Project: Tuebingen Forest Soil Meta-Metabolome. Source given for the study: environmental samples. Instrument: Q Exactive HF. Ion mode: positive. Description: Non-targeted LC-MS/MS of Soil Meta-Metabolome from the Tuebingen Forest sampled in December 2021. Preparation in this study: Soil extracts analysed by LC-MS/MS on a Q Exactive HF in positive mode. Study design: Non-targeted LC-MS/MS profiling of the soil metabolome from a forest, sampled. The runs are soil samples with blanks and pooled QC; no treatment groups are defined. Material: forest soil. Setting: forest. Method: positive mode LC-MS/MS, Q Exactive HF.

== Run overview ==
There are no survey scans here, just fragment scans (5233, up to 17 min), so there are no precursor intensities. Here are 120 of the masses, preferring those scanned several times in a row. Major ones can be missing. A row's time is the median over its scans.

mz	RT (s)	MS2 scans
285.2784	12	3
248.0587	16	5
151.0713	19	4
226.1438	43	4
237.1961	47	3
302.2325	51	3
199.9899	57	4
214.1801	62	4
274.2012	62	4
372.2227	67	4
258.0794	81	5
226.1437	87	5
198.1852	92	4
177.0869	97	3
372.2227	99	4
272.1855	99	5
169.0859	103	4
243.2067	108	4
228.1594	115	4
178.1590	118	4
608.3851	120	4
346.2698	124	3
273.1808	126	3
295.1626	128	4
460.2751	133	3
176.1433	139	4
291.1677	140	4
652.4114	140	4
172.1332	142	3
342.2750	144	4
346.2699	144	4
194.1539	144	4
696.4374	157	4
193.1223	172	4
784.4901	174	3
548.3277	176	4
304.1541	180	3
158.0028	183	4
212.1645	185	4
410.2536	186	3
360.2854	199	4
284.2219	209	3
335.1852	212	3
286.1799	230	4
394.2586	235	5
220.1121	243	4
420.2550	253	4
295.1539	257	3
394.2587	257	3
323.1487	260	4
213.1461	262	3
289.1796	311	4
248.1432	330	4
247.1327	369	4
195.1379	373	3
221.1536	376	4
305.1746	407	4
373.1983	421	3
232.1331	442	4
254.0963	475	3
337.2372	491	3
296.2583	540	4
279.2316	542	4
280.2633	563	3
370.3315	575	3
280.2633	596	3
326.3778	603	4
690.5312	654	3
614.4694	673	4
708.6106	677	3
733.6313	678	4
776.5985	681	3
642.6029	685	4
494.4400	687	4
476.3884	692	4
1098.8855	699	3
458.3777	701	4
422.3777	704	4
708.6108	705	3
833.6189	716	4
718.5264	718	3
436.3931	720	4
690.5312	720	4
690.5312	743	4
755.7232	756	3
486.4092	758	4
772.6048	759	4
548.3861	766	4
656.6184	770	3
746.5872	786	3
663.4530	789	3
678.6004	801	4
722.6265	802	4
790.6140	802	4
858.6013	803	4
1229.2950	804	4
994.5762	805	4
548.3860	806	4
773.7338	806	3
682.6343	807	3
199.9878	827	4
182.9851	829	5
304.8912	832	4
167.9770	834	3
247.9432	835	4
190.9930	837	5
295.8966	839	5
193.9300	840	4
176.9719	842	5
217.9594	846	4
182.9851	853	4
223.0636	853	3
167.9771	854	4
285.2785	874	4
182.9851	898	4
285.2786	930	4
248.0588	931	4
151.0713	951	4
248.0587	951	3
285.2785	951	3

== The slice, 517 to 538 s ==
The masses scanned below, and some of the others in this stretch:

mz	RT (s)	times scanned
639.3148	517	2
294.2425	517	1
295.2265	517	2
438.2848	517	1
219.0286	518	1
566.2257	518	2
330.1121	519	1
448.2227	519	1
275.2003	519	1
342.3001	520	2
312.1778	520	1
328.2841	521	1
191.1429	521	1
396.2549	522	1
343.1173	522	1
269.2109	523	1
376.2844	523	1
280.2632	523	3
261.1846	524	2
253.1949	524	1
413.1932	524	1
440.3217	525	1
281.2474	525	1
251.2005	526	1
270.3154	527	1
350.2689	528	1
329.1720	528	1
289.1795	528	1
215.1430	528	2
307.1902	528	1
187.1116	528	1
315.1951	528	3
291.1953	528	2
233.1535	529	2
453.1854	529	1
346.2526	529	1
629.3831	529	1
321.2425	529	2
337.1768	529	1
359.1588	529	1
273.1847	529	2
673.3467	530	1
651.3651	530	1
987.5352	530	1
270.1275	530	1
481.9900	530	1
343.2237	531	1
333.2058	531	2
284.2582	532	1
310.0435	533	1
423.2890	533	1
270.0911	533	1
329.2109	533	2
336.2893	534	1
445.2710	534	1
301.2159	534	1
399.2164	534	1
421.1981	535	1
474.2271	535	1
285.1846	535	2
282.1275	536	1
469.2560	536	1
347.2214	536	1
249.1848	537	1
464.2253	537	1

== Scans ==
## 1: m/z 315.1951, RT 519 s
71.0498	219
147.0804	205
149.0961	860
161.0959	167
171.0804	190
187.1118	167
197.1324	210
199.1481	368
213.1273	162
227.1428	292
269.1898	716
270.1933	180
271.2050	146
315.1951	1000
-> Ion formula C20H27O3+; adduct and structure open.

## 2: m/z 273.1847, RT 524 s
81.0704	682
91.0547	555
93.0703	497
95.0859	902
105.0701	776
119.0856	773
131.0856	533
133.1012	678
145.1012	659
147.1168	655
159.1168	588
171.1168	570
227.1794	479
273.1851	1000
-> Ion formula C18H25O2+; adduct and structure open.

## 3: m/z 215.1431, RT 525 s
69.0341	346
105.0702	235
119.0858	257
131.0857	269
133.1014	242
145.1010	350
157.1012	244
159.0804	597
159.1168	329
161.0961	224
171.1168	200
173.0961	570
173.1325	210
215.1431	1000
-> Peaks explained: 173.0961 C12H13O+, 159.0804 C11H11O+, 69.0341 C4H5O+. Ion formula C15H19O+; adduct and structure open.

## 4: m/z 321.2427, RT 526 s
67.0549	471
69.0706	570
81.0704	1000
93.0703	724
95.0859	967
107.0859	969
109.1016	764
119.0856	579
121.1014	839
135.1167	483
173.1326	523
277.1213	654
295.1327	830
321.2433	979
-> Assigned product ions: 107.0859 C8H11+, 95.0859 C7H11+, 81.0704 C6H9+. Ion formula C20H33O3+; adduct and structure open.

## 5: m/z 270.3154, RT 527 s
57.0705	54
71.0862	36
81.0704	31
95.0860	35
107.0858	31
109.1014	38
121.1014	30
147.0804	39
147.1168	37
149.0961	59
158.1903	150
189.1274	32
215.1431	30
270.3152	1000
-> Peaks explained: 158.1903 C10H24N+, 57.0705 C4H9+. Ion formula C18H40N+; adduct and structure open.

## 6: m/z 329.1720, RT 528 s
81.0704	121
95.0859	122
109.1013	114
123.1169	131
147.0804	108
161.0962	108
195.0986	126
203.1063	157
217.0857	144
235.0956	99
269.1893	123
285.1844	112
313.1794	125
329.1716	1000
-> Fragments: 217.0857 C13H13O3+, 203.1063 C13H15O2+, 195.0986 C9H16NaO3+, 123.1169 C9H15+. Best ion formula, uncertain: C18H26NaO4+.

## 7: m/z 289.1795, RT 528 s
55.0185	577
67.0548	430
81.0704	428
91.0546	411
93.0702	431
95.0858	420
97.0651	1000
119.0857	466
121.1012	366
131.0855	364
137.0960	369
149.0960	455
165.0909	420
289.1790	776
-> Assigned ions: 149.0960 C10H13O+, 119.0857 C9H11+, 97.0651 C6H9O+, 55.0185 C3H3O+. Ion formula C18H25O3+; adduct and structure open.

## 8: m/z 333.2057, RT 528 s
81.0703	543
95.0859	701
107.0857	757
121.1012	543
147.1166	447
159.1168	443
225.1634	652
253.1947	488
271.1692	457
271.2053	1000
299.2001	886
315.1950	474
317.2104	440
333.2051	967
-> Ion formula C20H29O4+; adduct and structure open.

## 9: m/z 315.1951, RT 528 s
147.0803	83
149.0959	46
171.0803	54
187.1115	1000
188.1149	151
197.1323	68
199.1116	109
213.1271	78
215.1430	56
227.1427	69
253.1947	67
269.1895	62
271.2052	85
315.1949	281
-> [M+H]+ of C20H26O3. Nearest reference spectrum 1,4a-dimethyl-9-oxo-7-propan-2-yl-3,4,10,10a-tetrahydro-2H-phenanthrene-1-carboxylic acid, CC(C)c1ccc2c(c1)C(=O)CC1C(C)(C(=O)O)CCCC21C; the fit is partial, so an isomer is as likely.

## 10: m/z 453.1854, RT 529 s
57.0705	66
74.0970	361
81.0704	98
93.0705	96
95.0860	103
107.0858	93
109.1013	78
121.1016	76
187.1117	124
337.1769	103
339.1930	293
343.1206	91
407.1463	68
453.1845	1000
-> By mass alone: 107.0858 C8H11+, 95.0860 C7H11+, 93.0705 C7H9+, 81.0704 C6H9+, 74.0970 C4H12N+. No formula scored well. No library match.

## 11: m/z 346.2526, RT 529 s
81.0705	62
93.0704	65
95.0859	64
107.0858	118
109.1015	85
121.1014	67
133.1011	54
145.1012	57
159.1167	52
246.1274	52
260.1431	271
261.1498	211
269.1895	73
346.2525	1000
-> By mass alone: 109.1015 C8H13+, 107.0858 C8H11+, 95.0859 C7H11+, 93.0704 C7H9+, 81.0705 C6H9+. No formula scored well. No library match.

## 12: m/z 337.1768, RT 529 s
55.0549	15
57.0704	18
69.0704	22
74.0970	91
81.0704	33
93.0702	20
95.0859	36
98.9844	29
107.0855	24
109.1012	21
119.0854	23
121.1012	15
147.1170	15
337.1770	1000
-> Assigned ions: 107.0855 C8H11+, 95.0859 C7H11+, 81.0704 C6H9+. Ion C20H26NaO3+, likely [M+Na]+ of C20H26O3; structure open.

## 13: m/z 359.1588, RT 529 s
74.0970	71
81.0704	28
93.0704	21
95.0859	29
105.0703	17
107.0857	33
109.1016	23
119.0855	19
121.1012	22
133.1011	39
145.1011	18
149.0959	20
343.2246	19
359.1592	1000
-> Elutes with scan 12, and together they fit one molecule, C20H26O3, as [M+Na]+ there and [M+2Na-H]+ here. Going by this scan only: By mass alone: 109.1016 C8H13+, 107.0857 C8H11+, 95.0859 C7H11+, 81.0704 C6H9+, 74.0970 C4H12N+. No formula scored well. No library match.

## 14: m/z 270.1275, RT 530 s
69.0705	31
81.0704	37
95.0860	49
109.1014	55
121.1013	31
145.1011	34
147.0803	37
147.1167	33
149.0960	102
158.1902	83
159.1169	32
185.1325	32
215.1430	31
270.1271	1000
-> By mass alone: 149.0960 C10H13O+, 147.0803 C10H11O+, 109.1014 C8H13+, 95.0860 C7H11+, 81.0704 C6H9+. No formula scored well. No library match.

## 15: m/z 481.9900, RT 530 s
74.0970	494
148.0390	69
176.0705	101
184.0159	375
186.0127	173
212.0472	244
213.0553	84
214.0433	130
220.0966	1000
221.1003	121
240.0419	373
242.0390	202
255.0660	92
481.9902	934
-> By mass alone: 148.0390 C8H6NO2+, 74.0970 C4H12N+. No formula scored well. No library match.

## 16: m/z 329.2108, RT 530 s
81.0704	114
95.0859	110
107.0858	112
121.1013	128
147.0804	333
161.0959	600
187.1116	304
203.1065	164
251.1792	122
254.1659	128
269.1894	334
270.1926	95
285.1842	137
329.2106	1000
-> Fragment formulas: 251.1792 C19H23+, 203.1065 C13H15O2+, 187.1116 C13H15O+, 161.0959 C11H13O+, 147.0804 C10H11O+, 81.0704 C6H9+. Ion formula C21H29O3+; adduct and structure open.

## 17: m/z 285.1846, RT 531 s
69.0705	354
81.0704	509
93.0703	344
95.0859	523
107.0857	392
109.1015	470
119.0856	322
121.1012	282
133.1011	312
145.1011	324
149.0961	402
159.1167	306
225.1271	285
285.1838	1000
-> Assigned product ions: 149.0961 C10H13O+, 109.1015 C8H13+, 95.0859 C7H11+, 81.0704 C6H9+. Ion formula C19H25O2+; adduct and structure open.

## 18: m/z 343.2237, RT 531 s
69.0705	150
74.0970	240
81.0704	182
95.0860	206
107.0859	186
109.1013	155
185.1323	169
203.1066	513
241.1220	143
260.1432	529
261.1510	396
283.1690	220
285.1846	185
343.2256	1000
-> Ion formula C20H32NaO3+; adduct and structure open. Another ion of the same compound would help confirm this.

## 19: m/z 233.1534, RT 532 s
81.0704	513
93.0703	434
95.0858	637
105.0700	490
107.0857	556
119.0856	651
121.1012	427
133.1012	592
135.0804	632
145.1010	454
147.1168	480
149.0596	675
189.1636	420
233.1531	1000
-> Fragment formulas: 149.0596 C9H9O2+, 135.0804 C9H11O+, 119.0856 C9H11+, 95.0858 C7H11+. Ion C15H21O2+, likely [M+H]+ of C15H20O2; structure open.
Chance of each structure for C15H20O2 [M+H]+:
  C=C1C(=O)OC2CC3(C)CCCC(=C)C3CC12 (0.44)
  not listed (0.56)

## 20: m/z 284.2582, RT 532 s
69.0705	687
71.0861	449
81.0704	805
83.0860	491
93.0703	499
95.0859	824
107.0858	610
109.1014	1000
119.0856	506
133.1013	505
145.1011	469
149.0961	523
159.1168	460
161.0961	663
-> Best ion formula, uncertain: C17H34NO2+.

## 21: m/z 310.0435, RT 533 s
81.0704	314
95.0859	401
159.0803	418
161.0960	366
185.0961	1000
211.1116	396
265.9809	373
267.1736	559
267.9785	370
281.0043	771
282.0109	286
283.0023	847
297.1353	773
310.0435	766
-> By mass alone: 95.0859 C7H11+, 81.0704 C6H9+. No formula scored well. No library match.

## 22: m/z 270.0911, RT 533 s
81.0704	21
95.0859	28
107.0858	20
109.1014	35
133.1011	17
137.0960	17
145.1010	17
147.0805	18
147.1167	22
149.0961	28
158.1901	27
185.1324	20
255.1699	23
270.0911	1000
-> By mass alone: 149.0961 C10H13O+, 109.1014 C8H13+, 107.0858 C8H11+, 95.0859 C7H11+, 81.0704 C6H9+. No formula scored well. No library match.

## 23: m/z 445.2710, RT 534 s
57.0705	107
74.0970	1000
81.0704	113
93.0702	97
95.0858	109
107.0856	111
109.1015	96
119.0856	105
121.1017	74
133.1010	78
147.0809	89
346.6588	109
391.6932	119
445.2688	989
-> By mass alone: 119.0856 C9H11+, 107.0856 C8H11+, 95.0858 C7H11+, 81.0704 C6H9+, 74.0970 C4H12N+. No formula scored well. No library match.

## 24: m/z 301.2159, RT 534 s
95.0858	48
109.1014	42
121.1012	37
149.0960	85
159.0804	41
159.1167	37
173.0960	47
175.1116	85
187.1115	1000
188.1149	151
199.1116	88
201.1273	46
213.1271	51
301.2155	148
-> Ion C20H29O2+, likely [M+H]+ of C20H28O2; structure open. Class: Prenol lipids.

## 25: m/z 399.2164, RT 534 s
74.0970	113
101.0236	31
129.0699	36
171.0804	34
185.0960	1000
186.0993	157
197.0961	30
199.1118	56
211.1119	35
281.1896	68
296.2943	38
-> Ion C24H31O5+, likely [M+H]+ of C24H30O5; structure open.
Chance of each structure:
  C=C(C)c1ccc2c(c1)C(=O)CC1C(C)(COC(=O)CCC(=O)O)CCCC21C as [M+H]+ (in silico) (0.11)
  Abiesadine r, CC(C)(O)c1ccc2c(c1)C(=O)CC1C(C)(COC(=O)CCC(=O)O)CCCC21C as [M+H-H2O]+ (0.10)
  CC(=O)c1ccc2c(c1)C=CC1C(C)(CCOC(=O)CCC(=O)O)CCCC21C as [M+H]+ (in silico) (0.03)
  not listed (0.76)

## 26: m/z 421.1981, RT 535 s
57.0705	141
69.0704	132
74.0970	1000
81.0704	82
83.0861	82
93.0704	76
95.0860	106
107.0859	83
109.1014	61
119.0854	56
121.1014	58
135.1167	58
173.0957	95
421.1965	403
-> Appears at about the same time as scan 25, and the two masses fit one molecule, C24H30O5, as [M+H]+ there and [M+Na]+ here. That would make the ion C24H30NaO5+.

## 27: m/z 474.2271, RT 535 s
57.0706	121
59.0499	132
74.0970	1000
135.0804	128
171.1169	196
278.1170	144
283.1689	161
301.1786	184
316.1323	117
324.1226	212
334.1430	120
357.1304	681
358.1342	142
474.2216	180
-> By mass alone: 171.1169 C13H15+, 135.0804 C9H11O+, 74.0970 C4H12N+. No formula scored well. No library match.

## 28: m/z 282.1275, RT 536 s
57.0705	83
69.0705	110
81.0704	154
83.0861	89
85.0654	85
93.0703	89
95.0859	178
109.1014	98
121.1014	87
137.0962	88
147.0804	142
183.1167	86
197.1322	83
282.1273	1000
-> By mass alone: 147.0804 C10H11O+, 109.1014 C8H13+, 95.0859 C7H11+, 81.0704 C6H9+, 69.0705 C5H9+. No formula scored well. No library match.

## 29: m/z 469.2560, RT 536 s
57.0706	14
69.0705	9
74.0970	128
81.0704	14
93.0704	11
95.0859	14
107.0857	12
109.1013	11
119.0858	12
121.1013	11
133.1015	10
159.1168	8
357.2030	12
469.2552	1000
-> Fragment formulas: 107.0857 C8H11+, 95.0859 C7H11+, 81.0704 C6H9+, 57.0706 C4H9+. Best ion formula, uncertain: C26H38NaO6+.

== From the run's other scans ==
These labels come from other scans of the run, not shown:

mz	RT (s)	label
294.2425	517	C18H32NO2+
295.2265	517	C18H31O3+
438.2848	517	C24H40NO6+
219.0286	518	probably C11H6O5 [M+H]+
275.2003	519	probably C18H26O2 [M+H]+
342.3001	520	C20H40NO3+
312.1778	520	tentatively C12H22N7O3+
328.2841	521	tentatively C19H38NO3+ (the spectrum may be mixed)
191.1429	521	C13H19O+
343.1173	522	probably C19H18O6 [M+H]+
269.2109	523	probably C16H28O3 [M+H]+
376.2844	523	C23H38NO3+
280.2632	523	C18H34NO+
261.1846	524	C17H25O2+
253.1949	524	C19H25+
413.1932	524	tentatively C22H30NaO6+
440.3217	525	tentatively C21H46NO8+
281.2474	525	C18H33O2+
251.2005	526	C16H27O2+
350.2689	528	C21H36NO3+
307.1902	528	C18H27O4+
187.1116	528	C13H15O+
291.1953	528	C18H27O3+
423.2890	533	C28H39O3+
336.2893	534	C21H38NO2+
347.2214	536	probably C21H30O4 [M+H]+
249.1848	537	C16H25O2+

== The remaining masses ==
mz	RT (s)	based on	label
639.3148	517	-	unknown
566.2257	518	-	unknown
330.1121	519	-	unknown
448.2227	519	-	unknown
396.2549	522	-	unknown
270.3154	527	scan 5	probably C18H40N+
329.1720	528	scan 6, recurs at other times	tentatively C18H26NaO4+ (perhaps background, or a peak's tail)
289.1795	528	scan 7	C18H25O3+
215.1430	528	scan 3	C15H19O+
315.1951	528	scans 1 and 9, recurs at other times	tentatively 1,4a-dimethyl-9-oxo-7-propan-2-yl-3,4,10,10a-tetrahydro-2H-phenanthrene-1-carboxylic acid or an isomer, C20H26O3 [M+H]+ (perhaps background, or a peak's tail)
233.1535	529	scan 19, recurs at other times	probably C15H20O2 [M+H]+ (perhaps background, or a peak's tail)
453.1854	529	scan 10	unknown
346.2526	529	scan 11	unknown
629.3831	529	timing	probably [2M+H]+ of the molecule that gives 337.1768 (C20H26O3)
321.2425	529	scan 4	C20H33O3+
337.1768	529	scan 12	probably C20H26O3 [M+Na]+
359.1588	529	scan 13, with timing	probably [M+2Na-H]+ of the molecule that gives 337.1768 (C20H26O3)
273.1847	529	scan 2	C18H25O2+
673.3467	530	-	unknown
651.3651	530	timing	probably [2M+Na]+ of the molecule that gives 337.1768 (C20H26O3)
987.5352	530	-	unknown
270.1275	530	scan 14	unknown
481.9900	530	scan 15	unknown
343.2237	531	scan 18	probably C20H32NaO3+
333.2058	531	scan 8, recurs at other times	C20H29O4+ (perhaps background, or a peak's tail)
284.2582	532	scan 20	tentatively C17H34NO2+
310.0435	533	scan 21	unknown
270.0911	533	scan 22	unknown
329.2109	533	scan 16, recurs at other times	C21H29O3+ (perhaps background, or a peak's tail)
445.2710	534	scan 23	unknown
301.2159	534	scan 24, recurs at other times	probably C20H28O2 [M+H]+ (perhaps background, or a peak's tail)
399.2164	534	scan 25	probably C24H30O5 [M+H]+
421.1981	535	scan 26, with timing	probably [M+Na]+ of the molecule that gives 399.2164 (C24H30O5)
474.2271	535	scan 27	unknown
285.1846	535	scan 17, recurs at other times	C19H25O2+ (perhaps background, or a peak's tail)
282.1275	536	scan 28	unknown
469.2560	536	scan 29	tentatively C26H38NaO6+
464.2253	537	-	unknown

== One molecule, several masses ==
- At 529 s, 4 masses probably come from one molecule, C20H26O3: 337.1768 [M+Na]+, 359.1588 [M+2Na-H]+, 629.3831 [2M+H]+ and 651.3651 [2M+Na]+.
- At 534 s, 2 masses probably come from one molecule, C24H30O5: 399.2164 [M+H]+ and 421.1981 [M+Na]+.